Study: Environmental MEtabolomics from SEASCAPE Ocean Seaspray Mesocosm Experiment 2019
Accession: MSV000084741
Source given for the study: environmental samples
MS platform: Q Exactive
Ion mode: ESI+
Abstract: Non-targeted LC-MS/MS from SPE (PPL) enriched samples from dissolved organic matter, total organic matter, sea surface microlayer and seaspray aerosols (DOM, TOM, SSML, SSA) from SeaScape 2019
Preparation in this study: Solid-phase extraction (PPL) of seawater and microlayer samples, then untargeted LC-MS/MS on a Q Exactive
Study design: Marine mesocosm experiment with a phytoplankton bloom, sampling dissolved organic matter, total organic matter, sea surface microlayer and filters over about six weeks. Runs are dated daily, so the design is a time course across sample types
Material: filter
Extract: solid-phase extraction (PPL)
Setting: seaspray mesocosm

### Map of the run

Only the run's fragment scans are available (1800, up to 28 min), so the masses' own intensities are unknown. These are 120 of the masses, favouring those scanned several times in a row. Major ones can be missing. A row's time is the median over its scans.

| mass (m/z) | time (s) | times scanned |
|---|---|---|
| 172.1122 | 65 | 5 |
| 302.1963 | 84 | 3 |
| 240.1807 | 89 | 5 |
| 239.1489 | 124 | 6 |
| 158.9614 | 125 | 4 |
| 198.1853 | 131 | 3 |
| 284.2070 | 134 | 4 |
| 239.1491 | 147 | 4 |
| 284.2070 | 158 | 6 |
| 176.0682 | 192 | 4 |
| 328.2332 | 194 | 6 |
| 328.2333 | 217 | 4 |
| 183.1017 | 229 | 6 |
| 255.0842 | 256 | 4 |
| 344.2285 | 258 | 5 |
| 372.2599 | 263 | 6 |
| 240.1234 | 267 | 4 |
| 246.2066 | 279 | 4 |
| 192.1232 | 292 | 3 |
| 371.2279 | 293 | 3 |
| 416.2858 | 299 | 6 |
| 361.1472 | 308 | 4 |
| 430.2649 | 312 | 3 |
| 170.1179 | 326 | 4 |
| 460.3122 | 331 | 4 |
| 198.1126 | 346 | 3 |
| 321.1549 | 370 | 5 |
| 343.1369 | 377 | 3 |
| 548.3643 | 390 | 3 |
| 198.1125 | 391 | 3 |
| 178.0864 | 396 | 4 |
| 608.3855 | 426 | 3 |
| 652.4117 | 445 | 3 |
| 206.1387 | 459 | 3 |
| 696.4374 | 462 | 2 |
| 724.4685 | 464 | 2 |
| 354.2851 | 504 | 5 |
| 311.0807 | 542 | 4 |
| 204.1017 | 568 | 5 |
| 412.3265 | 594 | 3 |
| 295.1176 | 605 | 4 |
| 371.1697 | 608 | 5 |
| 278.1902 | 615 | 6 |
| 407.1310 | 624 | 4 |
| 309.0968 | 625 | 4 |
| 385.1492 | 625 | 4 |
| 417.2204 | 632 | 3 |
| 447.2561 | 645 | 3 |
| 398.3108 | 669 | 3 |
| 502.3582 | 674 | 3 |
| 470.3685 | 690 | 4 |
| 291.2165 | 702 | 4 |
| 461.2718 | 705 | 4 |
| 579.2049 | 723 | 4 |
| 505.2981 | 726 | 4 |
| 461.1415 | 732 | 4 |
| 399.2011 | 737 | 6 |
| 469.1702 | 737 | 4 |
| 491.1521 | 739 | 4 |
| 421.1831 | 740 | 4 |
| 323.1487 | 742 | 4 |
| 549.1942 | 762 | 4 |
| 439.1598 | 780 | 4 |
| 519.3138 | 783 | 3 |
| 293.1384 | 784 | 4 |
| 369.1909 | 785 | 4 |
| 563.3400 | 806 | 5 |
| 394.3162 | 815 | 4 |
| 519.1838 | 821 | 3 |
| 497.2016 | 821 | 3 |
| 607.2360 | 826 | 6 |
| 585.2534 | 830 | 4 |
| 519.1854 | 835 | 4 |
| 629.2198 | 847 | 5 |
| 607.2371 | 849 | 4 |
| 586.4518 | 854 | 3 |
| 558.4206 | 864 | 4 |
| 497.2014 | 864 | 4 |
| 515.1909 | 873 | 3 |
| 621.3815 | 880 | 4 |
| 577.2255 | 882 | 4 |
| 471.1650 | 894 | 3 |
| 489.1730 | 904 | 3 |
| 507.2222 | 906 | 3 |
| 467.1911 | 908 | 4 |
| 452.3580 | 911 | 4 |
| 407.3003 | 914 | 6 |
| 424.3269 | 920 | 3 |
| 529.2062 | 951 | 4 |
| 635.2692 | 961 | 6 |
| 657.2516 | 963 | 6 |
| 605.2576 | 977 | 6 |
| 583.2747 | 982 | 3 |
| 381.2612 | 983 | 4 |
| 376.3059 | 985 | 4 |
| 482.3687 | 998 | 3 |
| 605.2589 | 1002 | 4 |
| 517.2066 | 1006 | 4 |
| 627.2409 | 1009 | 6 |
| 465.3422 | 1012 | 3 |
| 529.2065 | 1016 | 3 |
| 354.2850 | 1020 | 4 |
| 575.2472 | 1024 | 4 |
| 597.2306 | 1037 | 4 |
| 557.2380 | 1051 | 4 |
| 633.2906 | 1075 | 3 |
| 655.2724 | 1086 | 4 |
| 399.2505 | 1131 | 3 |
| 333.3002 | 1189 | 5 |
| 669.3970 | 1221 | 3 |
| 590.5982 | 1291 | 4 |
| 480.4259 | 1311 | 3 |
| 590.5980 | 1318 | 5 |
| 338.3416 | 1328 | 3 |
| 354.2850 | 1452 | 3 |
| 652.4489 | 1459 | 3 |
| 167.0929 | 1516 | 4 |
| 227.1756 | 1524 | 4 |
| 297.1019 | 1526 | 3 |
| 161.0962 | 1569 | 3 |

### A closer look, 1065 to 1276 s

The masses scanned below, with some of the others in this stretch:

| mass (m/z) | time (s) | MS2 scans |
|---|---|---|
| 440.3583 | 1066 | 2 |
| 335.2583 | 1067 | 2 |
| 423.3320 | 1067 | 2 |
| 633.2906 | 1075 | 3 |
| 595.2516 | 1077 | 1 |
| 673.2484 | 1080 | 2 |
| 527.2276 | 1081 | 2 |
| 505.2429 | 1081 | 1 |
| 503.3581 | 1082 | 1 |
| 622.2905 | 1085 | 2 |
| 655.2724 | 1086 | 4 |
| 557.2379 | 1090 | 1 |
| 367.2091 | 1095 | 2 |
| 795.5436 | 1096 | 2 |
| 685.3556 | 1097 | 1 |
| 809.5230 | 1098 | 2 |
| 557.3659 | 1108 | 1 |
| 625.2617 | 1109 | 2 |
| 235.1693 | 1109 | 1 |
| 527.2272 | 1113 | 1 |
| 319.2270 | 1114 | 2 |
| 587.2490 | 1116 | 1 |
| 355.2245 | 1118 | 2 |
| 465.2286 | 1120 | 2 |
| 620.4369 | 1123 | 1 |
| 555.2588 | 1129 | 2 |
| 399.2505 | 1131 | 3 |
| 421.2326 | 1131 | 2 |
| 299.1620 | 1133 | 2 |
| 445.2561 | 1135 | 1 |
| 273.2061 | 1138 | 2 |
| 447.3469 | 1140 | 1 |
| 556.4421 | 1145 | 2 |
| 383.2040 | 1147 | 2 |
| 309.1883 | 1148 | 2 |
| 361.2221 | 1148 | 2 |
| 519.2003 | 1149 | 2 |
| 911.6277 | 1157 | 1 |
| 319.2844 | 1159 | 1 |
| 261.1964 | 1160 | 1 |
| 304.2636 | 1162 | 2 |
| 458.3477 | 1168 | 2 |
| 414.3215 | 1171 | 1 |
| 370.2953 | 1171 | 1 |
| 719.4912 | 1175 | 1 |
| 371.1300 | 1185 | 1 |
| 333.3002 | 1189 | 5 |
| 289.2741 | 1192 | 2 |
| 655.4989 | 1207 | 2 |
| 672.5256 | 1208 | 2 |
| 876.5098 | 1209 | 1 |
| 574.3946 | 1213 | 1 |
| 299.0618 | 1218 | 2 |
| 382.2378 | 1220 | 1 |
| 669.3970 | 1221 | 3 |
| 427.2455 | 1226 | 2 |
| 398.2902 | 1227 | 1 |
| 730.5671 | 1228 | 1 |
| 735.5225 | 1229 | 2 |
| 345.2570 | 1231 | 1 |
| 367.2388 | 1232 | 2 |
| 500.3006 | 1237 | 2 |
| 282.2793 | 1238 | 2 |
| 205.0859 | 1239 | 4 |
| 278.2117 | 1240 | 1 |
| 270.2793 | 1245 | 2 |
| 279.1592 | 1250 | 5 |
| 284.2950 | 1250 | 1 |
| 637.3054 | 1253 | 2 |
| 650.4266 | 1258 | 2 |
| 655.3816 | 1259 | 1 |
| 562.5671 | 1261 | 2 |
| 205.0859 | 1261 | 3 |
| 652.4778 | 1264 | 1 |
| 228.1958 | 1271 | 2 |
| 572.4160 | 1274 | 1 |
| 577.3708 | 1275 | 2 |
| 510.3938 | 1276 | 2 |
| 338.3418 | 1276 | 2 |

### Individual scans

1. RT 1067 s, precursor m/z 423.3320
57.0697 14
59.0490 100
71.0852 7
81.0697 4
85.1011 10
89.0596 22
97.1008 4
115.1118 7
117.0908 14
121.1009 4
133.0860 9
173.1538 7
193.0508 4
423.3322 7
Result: C22H47O7+; most likely C22H46O7 as [M+H]+. No structure assigned. Estimated probability 0.93.
Peaks:
- 57.0697 C4H9+
- 59.0490 C3H7O+
- 71.0852 C5H11+
- 81.0697 C6H9+
- 85.1011 C6H13+
- 89.0596 C4H9O2+
- 115.1118 C7H15O+
- 117.0908 C6H13O2+
- 133.0860 C6H13O3+
- 173.1538 C10H21O2+
- 423.3322 precursor

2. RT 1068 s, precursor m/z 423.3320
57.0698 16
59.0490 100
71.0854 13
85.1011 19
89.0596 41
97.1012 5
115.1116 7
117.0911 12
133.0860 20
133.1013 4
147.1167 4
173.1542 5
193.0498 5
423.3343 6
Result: C22H47O7+; most likely C22H46O7 as [M+H]+. No structure assigned. Estimated probability 0.95.
Peaks:
- 57.0698 C4H9+
- 59.0490 C3H7O+
- 71.0854 C5H11+
- 85.1011 C6H13+
- 89.0596 C4H9O2+
- 97.1012 C7H13+
- 115.1116 C7H15O+
- 117.0911 C6H13O2+
- 133.0860 C6H13O3+
- 173.1542 C10H21O2+
- 423.3343 precursor

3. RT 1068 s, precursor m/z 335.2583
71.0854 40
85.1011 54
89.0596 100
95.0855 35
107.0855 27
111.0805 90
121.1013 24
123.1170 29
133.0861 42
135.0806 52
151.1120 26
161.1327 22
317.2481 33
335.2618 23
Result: C21H35O3+; most likely C21H34O3 as [M+H]+. No structure assigned. Estimated probability 0.91.
Peaks:
- 71.0854 C5H11+
- 85.1011 C6H13+
- 95.0855 C7H11+
- 107.0855 C8H11+
- 111.0805 C7H11O+
- 121.1013 C9H13+
- 123.1170 C9H15+
- 135.0806 C9H11O+
- 151.1120 C10H15O+
- 161.1327 C12H17+
- 317.2481 C21H33O2+
- 335.2618 precursor

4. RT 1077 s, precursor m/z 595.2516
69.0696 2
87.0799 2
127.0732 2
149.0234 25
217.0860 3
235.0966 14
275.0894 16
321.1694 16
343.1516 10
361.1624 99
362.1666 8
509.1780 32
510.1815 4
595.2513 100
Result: Candidate ion formulas, none certain: C31H40NaO10+, score 0.67. Top candidate: [M+Na]+ of C31H40O10. Under C31H40NaO10+: fragments: 509.1780 C26H30NaO9+, 361.1624 C18H26NaO6+, 343.1516 C18H24NaO5+, 321.1694 C18H25O5+, 275.0894 C13H16NaO5+, 235.0966 C13H15O4+, 149.0234 C8H5O3+. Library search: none.

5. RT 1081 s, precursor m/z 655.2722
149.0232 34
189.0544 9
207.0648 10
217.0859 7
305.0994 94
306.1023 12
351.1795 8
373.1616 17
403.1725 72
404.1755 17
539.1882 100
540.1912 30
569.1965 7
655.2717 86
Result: C33H44NaO12+; most likely C33H44O12 as [M+Na]+. No structure assigned. Estimated probability 0.95.
Peaks:
- 149.0232 C8H5O3+
- 189.0544 C11H9O3+
- 207.0648 C11H11O4+
- 217.0859 C13H13O3+
- 305.0994 C14H18NaO6+
- 351.1795 C19H27O6+
- 373.1616 C19H26NaO6+
- 403.1725 C20H28NaO7+
- 539.1882 C27H32NaO10+
- 655.2717 precursor

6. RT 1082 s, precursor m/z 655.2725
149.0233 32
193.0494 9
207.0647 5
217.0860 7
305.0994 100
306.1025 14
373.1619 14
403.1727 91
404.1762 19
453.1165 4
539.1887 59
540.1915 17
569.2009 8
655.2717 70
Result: C33H44NaO12+; most likely C33H44O12 as [M+Na]+. No structure assigned. Estimated probability 0.95.
Peaks:
- 149.0233 C8H5O3+
- 193.0494 C10H9O4+
- 207.0647 C11H11O4+
- 217.0860 C13H13O3+
- 305.0994 C14H18NaO6+
- 373.1619 C19H26NaO6+
- 403.1727 C20H28NaO7+
- 539.1887 C27H32NaO10+
- 655.2717 precursor

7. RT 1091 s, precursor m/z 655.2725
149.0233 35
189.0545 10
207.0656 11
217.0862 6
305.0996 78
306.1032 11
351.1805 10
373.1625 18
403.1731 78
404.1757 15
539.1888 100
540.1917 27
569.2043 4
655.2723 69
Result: C33H44NaO12+; most likely C33H44O12 as [M+Na]+. No structure assigned. Estimated probability 0.95.
Peaks:
- 149.0233 C8H5O3+
- 189.0545 C11H9O3+
- 207.0656 C11H11O4+
- 217.0862 C13H13O3+
- 305.0996 C14H18NaO6+
- 351.1805 C19H27O6+
- 373.1625 C19H26NaO6+
- 403.1731 C20H28NaO7+
- 539.1888 C27H32NaO10+
- 655.2723 precursor

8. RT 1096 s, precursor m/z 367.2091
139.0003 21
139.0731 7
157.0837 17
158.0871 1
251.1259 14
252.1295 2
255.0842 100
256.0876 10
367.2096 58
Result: C18H32NaO6+; most likely C18H32O6 as [M+Na]+. No structure assigned. Estimated probability 1.00.
Peaks:
- 139.0003 C4H4NaO4+
- 139.0731 C6H12NaO2+
- 157.0837 C6H14NaO3+
- 251.1259 C12H20NaO4+
- 255.0842 C10H16NaO6+
- 367.2096 precursor

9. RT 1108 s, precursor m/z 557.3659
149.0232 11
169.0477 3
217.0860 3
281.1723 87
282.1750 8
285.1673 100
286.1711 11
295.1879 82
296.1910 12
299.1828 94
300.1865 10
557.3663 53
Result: C28H54NaO9+; most likely C28H54O9 as [M+Na]+. No structure assigned. Estimated probability 0.92.
Peaks:
- 149.0232 C8H5O3+
- 281.1723 C14H26NaO4+
- 285.1673 C13H26NaO5+
- 295.1879 C15H28NaO4+
- 299.1828 C14H28NaO5+
- 557.3663 precursor

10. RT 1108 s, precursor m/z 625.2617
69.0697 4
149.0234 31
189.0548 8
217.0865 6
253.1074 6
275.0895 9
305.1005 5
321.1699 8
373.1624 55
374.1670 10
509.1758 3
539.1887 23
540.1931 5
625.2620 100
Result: C32H42NaO11+; most likely C32H42O11 as [M+Na]+. No structure assigned. Estimated probability 0.97.
Peaks:
- 69.0697 C5H9+
- 149.0234 C8H5O3+
- 189.0548 C11H9O3+
- 217.0865 C13H13O3+
- 253.1074 C13H17O5+
- 275.0895 C13H16NaO5+
- 305.1005 C14H18NaO6+
- 321.1699 C18H25O5+
- 373.1624 C19H26NaO6+
- 539.1887 C27H32NaO10+
- 625.2620 precursor

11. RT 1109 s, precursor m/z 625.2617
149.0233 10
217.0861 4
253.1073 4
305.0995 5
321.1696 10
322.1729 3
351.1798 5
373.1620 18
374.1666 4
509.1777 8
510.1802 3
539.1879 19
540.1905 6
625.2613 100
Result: C32H42NaO11+; most likely C32H42O11 as [M+Na]+. No structure assigned. Estimated probability 0.94.
Peaks:
- 149.0233 C8H5O3+
- 217.0861 C13H13O3+
- 253.1073 C13H17O5+
- 305.0995 C14H18NaO6+
- 321.1696 C18H25O5+
- 351.1798 C19H27O6+
- 373.1620 C19H26NaO6+
- 509.1777 C26H30NaO9+
- 539.1879 C27H32NaO10+
- 625.2613 precursor

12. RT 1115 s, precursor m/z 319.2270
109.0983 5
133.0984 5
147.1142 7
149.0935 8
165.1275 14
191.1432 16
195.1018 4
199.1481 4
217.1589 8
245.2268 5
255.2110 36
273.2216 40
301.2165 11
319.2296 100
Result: Formula C20H30O3, ion [M+H]+. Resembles Steviol (C1C(=C)C2(O)CCC3C1(CCC1C(C)(C(=O)O)CCCC31C)C2) but not peak for peak; possibly an isomer.
Peaks:
- 165.1275 C11H17O+
- 191.1432 C13H19O+
- 199.1481 C15H19+
- 255.2110 C19H27+
- 273.2216 C19H29O+
- 301.2165 C20H29O2+
- 319.2296 precursor

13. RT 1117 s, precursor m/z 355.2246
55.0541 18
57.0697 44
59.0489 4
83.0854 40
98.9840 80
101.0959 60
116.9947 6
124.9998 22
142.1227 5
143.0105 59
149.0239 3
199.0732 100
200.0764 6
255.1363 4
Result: C16H36O6P+; most likely C16H35O6P as [M+H]+. No structure assigned. Estimated probability 0.97.
Structure candidates for C16H35O6P [M+H]+, most likely first:
- 0.22 CCCCOCCOP(=O)(OCCCC)OCCOCCCC (in silico)
- 0.78 not listed
Peaks:
- 55.0541 C4H7+
- 57.0697 C4H9+
- 83.0854 C6H11+
- 98.9840 H4O4P+
- 101.0959 C6H13O+
- 124.9998 C2H6O4P+
- 143.0105 C2H8O5P+
- 199.0732 C6H16O5P+

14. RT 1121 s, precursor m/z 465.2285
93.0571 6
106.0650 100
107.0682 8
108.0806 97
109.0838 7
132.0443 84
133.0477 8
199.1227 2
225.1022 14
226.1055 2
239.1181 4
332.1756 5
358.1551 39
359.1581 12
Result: C29H29N4O2+; most likely C29H28N4O2 as [M+H]+. No structure assigned. Estimated probability 0.99. Class: Benzene and substituted derivatives.
Peaks:
- 106.0650 C7H8N+
- 108.0806 C7H10N+
- 132.0443 C8H6NO+
- 225.1022 C14H13N2O+
- 332.1756 C21H22N3O+
- 358.1551 C22H20N3O2+

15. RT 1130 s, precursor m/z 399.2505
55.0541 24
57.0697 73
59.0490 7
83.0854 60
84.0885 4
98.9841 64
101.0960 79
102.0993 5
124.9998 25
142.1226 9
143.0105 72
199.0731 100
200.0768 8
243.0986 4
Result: [M+H]+ of Tri(butoxyethyl)phosphate (C18H39O7P); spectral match. CCCCOCCOP(=O)(OCCOCCCC)OCCOCCCC.
Peaks:
- 55.0541 C4H7+
- 57.0697 C4H9+
- 59.0490 C3H7O+
- 83.0854 C6H11+
- 98.9841 H4O4P+
- 101.0960 C6H13O+
- 124.9998 C2H6O4P+
- 143.0105 C2H8O5P+
- 199.0731 C6H16O5P+
- 243.0986 C8H20O6P+

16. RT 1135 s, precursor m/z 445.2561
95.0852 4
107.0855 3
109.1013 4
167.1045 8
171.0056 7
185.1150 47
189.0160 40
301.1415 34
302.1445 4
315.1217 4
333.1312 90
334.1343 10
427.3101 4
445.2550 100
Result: C24H38NaO6+; most likely C24H38O6 as [M+Na]+. No structure assigned. Estimated probability 0.98.
Peaks:
- 109.1013 C8H13+
- 167.1045 C8H16NaO2+
- 185.1150 C8H18NaO3+
- 189.0160 C8H6NaO4+
- 301.1415 C16H22NaO4+
- 333.1312 C16H22NaO6+
- 445.2550 precursor

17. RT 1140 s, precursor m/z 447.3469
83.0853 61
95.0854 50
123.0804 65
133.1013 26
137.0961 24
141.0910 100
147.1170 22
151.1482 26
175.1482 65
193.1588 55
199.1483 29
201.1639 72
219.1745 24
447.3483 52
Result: The ion is C28H47O4+. Estimated probability 0.99.
Peaks:
- 83.0853 C6H11+
- 95.0854 C7H11+
- 123.0804 C8H11O+
- 133.1013 C10H13+
- 137.0961 C9H13O+
- 141.0910 C8H13O2+
- 147.1170 C11H15+
- 151.1482 C11H19+
- 175.1482 C13H19+
- 193.1588 C13H21O+
- 199.1483 C15H19+
- 201.1639 C15H21+
- 219.1745 C15H23O+
- 447.3483 precursor

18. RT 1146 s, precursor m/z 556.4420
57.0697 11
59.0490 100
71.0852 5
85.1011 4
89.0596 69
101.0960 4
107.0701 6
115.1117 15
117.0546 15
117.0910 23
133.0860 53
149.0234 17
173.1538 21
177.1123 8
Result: C28H62NO9+; most likely C28H58O9 as [M+NH4]+. No structure assigned. Estimated probability 0.94. Class: Organooxygen compounds.
Structure candidates for C28H58O9 [M+NH4]+, most likely first:
- 0.49 CCCCOCC(C)OCC(C)OCC(C)OCC(C)OCC(C)OCC(C)OCC(C)OCC(C)O
- 0.08 CCCCOC(C)COC(C)COC(C)COC(C)COC(C)COC(C)COC(C)COC(C)CO
- 0.43 not listed
Peaks:
- 57.0697 C4H9+
- 59.0490 C3H7O+
- 71.0852 C5H11+
- 89.0596 C4H9O2+
- 107.0701 C4H11O3+
- 115.1117 C7H15O+
- 117.0546 C5H9O3+
- 117.0910 C6H13O2+
- 133.0860 C6H13O3+
- 149.0234 C8H5O3+
- 173.1538 C10H21O2+
- 177.1123 C8H17O4+

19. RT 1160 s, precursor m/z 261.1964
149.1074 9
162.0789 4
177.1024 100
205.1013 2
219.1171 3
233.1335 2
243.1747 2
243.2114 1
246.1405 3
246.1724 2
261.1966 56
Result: The ion is C16H25N2O+. Estimated probability 0.98.
Peaks:
- 149.1074 C9H13N2+
- 177.1024 C10H13N2O+
- 261.1966 precursor

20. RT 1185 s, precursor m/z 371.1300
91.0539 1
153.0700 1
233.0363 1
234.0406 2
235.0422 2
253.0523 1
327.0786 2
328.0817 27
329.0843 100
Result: Candidate ion formulas, none certain: C24H20ClN2+, score 0.08. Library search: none.

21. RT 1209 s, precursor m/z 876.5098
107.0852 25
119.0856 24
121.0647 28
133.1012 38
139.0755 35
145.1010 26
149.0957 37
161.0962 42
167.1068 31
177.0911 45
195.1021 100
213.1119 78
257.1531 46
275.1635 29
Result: Level 3: C47H70O14 | [M+NH4]+ | pectenotoxin 2 or isomer | CC1=CC(C)CC2(C)CCC(O2)C23CCC(C)(CC(O2)C2OC(C)(CC2=O)C(O)C2CCC4(CCCC(O4)C(C)C(=O)OC4CC(C5(O)OCCC(C)C5O)OC4C=C1)O2)O3.
Peaks:
- 133.1012 C10H13+
- 139.0755 C8H11O2+
- 149.0957 C10H13O+
- 161.0962 C11H13O+
- 167.1068 C10H15O2+
- 177.0911 C11H13O2+
- 195.1021 C11H15O3+
- 213.1119 C11H17O4+
- 257.1531 C17H21O2+
- 275.1635 C17H23O3+

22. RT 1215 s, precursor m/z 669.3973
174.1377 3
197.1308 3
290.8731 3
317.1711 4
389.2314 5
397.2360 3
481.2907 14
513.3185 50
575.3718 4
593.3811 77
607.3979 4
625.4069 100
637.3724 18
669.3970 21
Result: C37H58NaO9+; most likely C37H58O9 as [M+Na]+. No structure assigned. Estimated probability 0.95.
Peaks:
- 389.2314 C23H33O5+
- 513.3185 C29H46NaO6+
- 593.3811 C35H54NaO6+
- 607.3979 C36H56NaO6+
- 625.4069 C36H58NaO7+
- 637.3724 C36H54NaO8+
- 669.3970 precursor

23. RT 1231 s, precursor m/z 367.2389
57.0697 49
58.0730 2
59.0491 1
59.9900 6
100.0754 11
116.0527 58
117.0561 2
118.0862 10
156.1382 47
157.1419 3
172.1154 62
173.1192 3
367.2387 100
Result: By mass alone: 156.1382 C9H18NO+, 118.0862 C5H12NO2+, 100.0754 C5H10NO+, 57.0697 C4H9+. No formula scored well. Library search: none.

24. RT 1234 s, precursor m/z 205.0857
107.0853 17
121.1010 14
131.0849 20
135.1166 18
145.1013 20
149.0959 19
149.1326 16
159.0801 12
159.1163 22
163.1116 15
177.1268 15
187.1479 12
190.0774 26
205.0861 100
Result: The ion is C12H13O3+.

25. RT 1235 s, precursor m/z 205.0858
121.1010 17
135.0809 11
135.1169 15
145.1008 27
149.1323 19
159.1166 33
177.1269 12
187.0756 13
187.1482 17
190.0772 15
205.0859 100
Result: Tentative composition C12H13O3+.

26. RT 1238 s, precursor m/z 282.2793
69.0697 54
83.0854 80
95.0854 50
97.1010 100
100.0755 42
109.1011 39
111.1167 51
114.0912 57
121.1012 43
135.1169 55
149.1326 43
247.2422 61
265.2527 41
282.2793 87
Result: A weak lead: FA 18:1 amide, C18H35NO, [M+H]+. Estimated probability 0.52.
Peaks:
- 69.0697 C5H9+
- 83.0854 C6H11+
- 95.0854 C7H11+
- 97.1010 C7H13+
- 100.0755 C5H10NO+
- 109.1011 C8H13+
- 111.1167 C8H15+
- 114.0912 C6H12NO+
- 121.1012 C9H13+
- 135.1169 C10H15+
- 149.1326 C11H17+
- 247.2422 C18H31+
- 265.2527 C18H33O+
- 282.2793 precursor

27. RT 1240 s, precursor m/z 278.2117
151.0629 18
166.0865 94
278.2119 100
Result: C17H27NO2, seen as [M+H]+; assigned to 2-Ethylhexyl 4-(dimethylamino)benzoate, CCCCC(CC)COC(=O)c1ccc(N(C)C)cc1. Estimated probability 0.93.
Structure candidates for C17H27NO2 [M+H]+, most likely first:
- 0.93 2-Ethylhexyl 4-(dimethylamino)benzoate, CCCCC(CC)COC(=O)c1ccc(N(C)C)cc1
- 0.07 not listed
Peaks:
- 151.0629 C8H9NO2+•
- 166.0865 C9H12NO2+
- 278.2119 precursor

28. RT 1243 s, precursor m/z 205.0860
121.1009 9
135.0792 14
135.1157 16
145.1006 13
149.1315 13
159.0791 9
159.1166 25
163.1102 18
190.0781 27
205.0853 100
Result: Tentative composition C12H13O3+.

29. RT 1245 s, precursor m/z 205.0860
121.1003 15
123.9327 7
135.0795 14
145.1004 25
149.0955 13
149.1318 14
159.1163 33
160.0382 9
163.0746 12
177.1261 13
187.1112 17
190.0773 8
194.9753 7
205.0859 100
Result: The ion is C12H13O3+. A better scan would help confirm this.

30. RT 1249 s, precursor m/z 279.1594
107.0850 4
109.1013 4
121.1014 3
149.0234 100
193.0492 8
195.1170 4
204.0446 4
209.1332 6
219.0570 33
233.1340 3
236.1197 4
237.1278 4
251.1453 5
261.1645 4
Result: C16H23O4+; most likely C16H22O4 as [M+H]+. No structure assigned. Estimated probability 0.90.
Structure candidates for C16H22O4 [M+H]+, most likely first:
- 0.07 Dibutyl phthalate, CCCCOC(=O)c1ccccc1C(=O)OCCCC
- 0.06 Diisobutyl phthalate, CC(C)COC(=O)c1ccccc1C(=O)OCC(C)C
- 0.04 Octyl hydrogen phthalate, CCCCCCCCOC(=O)c1ccccc1C(=O)O
- 0.83 not listed
Peaks:
- 149.0234 C8H5O3+
- 193.0492 C10H9O4+

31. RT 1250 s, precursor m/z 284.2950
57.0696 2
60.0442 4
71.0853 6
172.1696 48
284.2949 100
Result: C18H38NO+; most likely C18H37NO as [M+H]+. No structure assigned. Estimated probability 0.93. Class: Carboxylic acids and derivatives.
Peaks:
- 57.0696 C4H9+
- 60.0442 C2H6NO+
- 71.0853 C5H11+
- 172.1696 C10H22NO+
- 284.2949 precursor

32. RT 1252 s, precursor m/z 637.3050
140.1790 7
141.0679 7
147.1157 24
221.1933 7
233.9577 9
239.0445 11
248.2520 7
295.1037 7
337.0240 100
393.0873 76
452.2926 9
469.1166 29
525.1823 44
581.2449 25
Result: Tentatively CC(C)(C)c1ccc(OP2(=O)OCC3(CO2)COP(=O)(Oc2ccc(C(C)(C)C)cc2C(C)(C)C)OC3)c(C(C)(C)C)c1 (C33H50O8P2, [M+H]+). Estimated probability 0.61.
Structure candidates for C33H50O8P2 [M+H]+, most likely first:
- 0.61 CC(C)(C)c1ccc(OP2(=O)OCC3(CO2)COP(=O)(Oc2ccc(C(C)(C)C)cc2C(C)(C)C)OC3)c(C(C)(C)C)c1
- 0.39 not listed
Peaks:
- 141.0679 C4H14O3P+
- 239.0445 C4H17O7P2+
- 337.0240 C11H15O8P2+
- 393.0873 C15H23O8P2+
- 469.1166 C21H27O8P2+

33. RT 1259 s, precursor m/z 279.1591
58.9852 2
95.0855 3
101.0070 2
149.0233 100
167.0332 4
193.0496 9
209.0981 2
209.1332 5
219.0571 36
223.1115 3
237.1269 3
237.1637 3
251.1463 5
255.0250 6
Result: C16H23O4+; most likely C16H22O4 as [M+H]+. No structure assigned. Estimated probability 0.87.
Structure candidates for C16H22O4 [M+H]+, most likely first:
- 0.05 Octyl hydrogen phthalate, CCCCCCCCOC(=O)c1ccccc1C(=O)O
- 0.05 Dibutyl phthalate, CCCCOC(=O)c1ccccc1C(=O)OCCCC
- 0.05 Diisobutyl phthalate, CC(C)COC(=O)c1ccccc1C(=O)OCC(C)C
- 0.85 not listed
Peaks:
- 149.0233 C8H5O3+
- 193.0496 C10H9O4+

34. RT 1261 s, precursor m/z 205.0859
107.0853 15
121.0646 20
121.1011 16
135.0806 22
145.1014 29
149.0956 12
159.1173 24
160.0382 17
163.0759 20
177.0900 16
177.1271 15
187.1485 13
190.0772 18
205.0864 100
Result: Tentative composition C12H13O3+. Estimated probability 0.83.
Structure candidates, most likely first:
- 0.17 1-(3,5-diacetylphenyl)ethanone, CC(=O)c1cc(C(C)=O)cc(C(C)=O)c1 as [M+H]+
- 0.05 7,8-dihydroxy-3,5,7-trimethyl-8H-isochromen-6-one, CC1=CC2=C(C)C(=O)C(C)(O)C(O)C2=CO1 as [M+H-H2O]+
- 0.05 (4-methyl-2H-chromen-7-yl) acetate, CC(=O)Oc1ccc2c(c1)OCC=C2C as [M+H]+
- 0.73 not listed
Peaks:
- 107.0853 C8H11+
- 121.0646 C8H9O+
- 121.1011 C9H13+
- 135.0806 C9H11O+
- 149.0956 C10H13O+
- 163.0759 C10H11O2+
- 177.0900 C11H13O2+
- 205.0864 precursor

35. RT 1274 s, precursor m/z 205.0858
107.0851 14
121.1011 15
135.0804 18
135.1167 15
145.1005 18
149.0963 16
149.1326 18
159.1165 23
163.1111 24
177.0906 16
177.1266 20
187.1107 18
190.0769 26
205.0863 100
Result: Tentative composition C12H13O3+.

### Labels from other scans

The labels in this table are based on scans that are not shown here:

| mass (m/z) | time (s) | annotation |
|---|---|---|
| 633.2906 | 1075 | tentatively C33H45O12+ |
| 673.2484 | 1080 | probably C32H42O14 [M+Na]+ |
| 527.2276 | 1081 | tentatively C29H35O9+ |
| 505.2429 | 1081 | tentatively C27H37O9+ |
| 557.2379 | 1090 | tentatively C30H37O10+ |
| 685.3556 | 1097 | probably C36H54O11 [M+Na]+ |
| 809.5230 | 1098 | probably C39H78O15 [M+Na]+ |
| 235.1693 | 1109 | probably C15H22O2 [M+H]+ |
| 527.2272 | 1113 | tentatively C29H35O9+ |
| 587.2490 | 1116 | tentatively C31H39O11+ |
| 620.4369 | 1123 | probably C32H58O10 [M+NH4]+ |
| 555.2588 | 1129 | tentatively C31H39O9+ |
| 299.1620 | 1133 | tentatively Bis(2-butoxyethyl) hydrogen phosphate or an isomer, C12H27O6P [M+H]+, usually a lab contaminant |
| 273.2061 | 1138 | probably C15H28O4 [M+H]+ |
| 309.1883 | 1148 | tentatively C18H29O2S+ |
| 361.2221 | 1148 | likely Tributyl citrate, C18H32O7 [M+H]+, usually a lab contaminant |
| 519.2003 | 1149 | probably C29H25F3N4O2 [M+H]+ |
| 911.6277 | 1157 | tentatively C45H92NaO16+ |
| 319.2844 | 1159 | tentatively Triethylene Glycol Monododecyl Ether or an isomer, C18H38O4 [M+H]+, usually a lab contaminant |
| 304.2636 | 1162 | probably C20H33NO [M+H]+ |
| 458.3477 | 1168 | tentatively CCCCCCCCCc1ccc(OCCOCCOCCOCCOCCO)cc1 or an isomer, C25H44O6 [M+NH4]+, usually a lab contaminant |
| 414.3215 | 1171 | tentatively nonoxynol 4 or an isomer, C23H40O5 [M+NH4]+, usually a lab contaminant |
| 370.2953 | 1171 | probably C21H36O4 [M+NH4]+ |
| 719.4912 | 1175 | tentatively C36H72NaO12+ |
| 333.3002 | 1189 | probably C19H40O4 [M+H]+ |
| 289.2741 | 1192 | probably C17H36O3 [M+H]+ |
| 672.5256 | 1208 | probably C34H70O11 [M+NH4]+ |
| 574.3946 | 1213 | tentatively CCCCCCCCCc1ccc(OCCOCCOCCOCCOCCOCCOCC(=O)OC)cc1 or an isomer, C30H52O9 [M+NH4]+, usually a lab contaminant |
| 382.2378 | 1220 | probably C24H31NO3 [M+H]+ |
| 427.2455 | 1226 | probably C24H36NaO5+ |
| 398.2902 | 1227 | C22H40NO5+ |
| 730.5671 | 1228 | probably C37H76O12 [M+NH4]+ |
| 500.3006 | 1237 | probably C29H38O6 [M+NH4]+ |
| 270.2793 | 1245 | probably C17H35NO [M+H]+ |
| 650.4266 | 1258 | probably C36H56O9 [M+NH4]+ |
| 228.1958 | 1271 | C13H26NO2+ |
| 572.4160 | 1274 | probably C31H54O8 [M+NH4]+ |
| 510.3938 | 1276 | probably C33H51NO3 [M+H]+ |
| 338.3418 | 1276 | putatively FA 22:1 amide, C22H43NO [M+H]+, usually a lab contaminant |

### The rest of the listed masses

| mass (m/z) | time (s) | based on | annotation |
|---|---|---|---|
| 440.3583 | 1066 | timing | probably [M+NH4]+ of the molecule that gives 423.3320 (C22H46O7) |
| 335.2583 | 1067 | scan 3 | probably C21H34O3 [M+H]+ |
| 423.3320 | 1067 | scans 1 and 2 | probably C22H46O7 [M+H]+ |
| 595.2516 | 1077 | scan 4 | unlabelled |
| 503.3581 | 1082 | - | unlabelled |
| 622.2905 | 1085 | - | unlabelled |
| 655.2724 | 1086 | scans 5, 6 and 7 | probably C33H44O12 [M+Na]+ |
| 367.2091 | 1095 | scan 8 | probably C18H32O6 [M+Na]+ |
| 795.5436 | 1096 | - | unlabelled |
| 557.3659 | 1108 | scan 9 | probably C28H54O9 [M+Na]+ |
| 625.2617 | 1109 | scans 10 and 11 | probably C32H42O11 [M+Na]+ |
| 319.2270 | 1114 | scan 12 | tentatively Steviol or an isomer, C20H30O3 [M+H]+ |
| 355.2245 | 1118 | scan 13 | probably C16H35O6P [M+H]+ |
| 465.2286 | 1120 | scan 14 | probably C29H28N4O2 [M+H]+ |
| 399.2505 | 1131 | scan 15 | putatively Tri(butoxyethyl)phosphate, C18H39O7P [M+H]+, usually a lab contaminant |
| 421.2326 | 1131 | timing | probably [M+Na]+ of the molecule that gives 399.2505 (putatively Tri(butoxyethyl)phosphate), usually a lab contaminant |
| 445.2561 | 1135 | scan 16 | probably C24H38O6 [M+Na]+ |
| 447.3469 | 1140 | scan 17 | C28H47O4+ |
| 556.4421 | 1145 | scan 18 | probably C28H58O9 [M+NH4]+ |
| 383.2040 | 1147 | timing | probably [M+Na]+ of the molecule that gives 361.2221 (likely Tributyl citrate), usually a lab contaminant |
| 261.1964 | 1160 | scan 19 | C16H25N2O+ |
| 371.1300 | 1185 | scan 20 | unlabelled |
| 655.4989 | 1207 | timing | probably [M+H]+ of the molecule that gives 672.5256 (C34H70O11) |
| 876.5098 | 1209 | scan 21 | tentatively pectenotoxin 2 or an isomer, C47H70O14 [M+NH4]+ |
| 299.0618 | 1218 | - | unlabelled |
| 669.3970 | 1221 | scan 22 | probably C37H58O9 [M+Na]+ |
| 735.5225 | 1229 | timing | probably [M+Na]+ of the molecule that gives 730.5671 (C37H76O12) |
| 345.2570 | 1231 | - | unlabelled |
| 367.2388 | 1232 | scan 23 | unlabelled |
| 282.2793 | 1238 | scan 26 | tentatively FA 18:1 amide, C18H35NO [M+H]+, usually a lab contaminant |
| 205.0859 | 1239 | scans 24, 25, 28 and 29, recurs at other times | probably C12H13O3+ (perhaps background, or a peak's tail) |
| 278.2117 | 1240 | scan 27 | 2-Ethylhexyl 4-(dimethylamino)benzoate, C17H27NO2 [M+H]+ |
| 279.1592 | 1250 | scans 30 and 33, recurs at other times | probably C16H22O4 [M+H]+ (perhaps background, or a peak's tail) |
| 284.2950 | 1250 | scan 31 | probably C18H37NO [M+H]+ |
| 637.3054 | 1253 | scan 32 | tentatively CC(C)(C)c1ccc(OP2(=O)OCC3(CO2)COP(=O)(Oc2ccc(C(C)(C)C)cc2C(C)(C)C)OC3)c(C(C)(C)C)c1, C33H50O8P2 [M+H]+, usually a lab contaminant |
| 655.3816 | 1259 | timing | probably [M+Na]+ of the molecule that gives 650.4266 (C36H56O9) |
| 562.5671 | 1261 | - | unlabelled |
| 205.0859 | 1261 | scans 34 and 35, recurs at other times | tentatively C12H13O3+ (perhaps background, or a peak's tail) |
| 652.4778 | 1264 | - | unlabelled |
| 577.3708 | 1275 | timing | probably [M+Na]+ of the molecule that gives 572.4160 (C31H54O8) |

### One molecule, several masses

- At 1067 s, 2 masses probably come from one molecule, C22H46O7: 423.3320 [M+H]+ and 440.3583 [M+NH4]+.
- At 1131 s, 2 masses probably come from one molecule, putatively Tri(butoxyethyl)phosphate (C18H39O7P), usually a lab contaminant: 399.2505 [M+H]+ and 421.2326 [M+Na]+.
- At 1148 s, 2 masses probably come from one molecule, likely Tributyl citrate (C18H32O7), usually a lab contaminant: 361.2221 [M+H]+ and 383.2040 [M+Na]+.
- At 1208 s, 2 masses probably come from one molecule, C34H70O11: 672.5256 [M+NH4]+ and 655.4989 [M+H]+.
- At 1228 s, 2 masses probably come from one molecule, C37H76O12: 730.5671 [M+NH4]+ and 735.5225 [M+Na]+.
- At 1258 s, 2 masses probably come from one molecule, C36H56O9: 650.4266 [M+NH4]+ and 655.3816 [M+Na]+.
- At 1274 s, 2 masses probably come from one molecule, C31H54O8: 572.4160 [M+NH4]+ and 577.3708 [M+Na]+.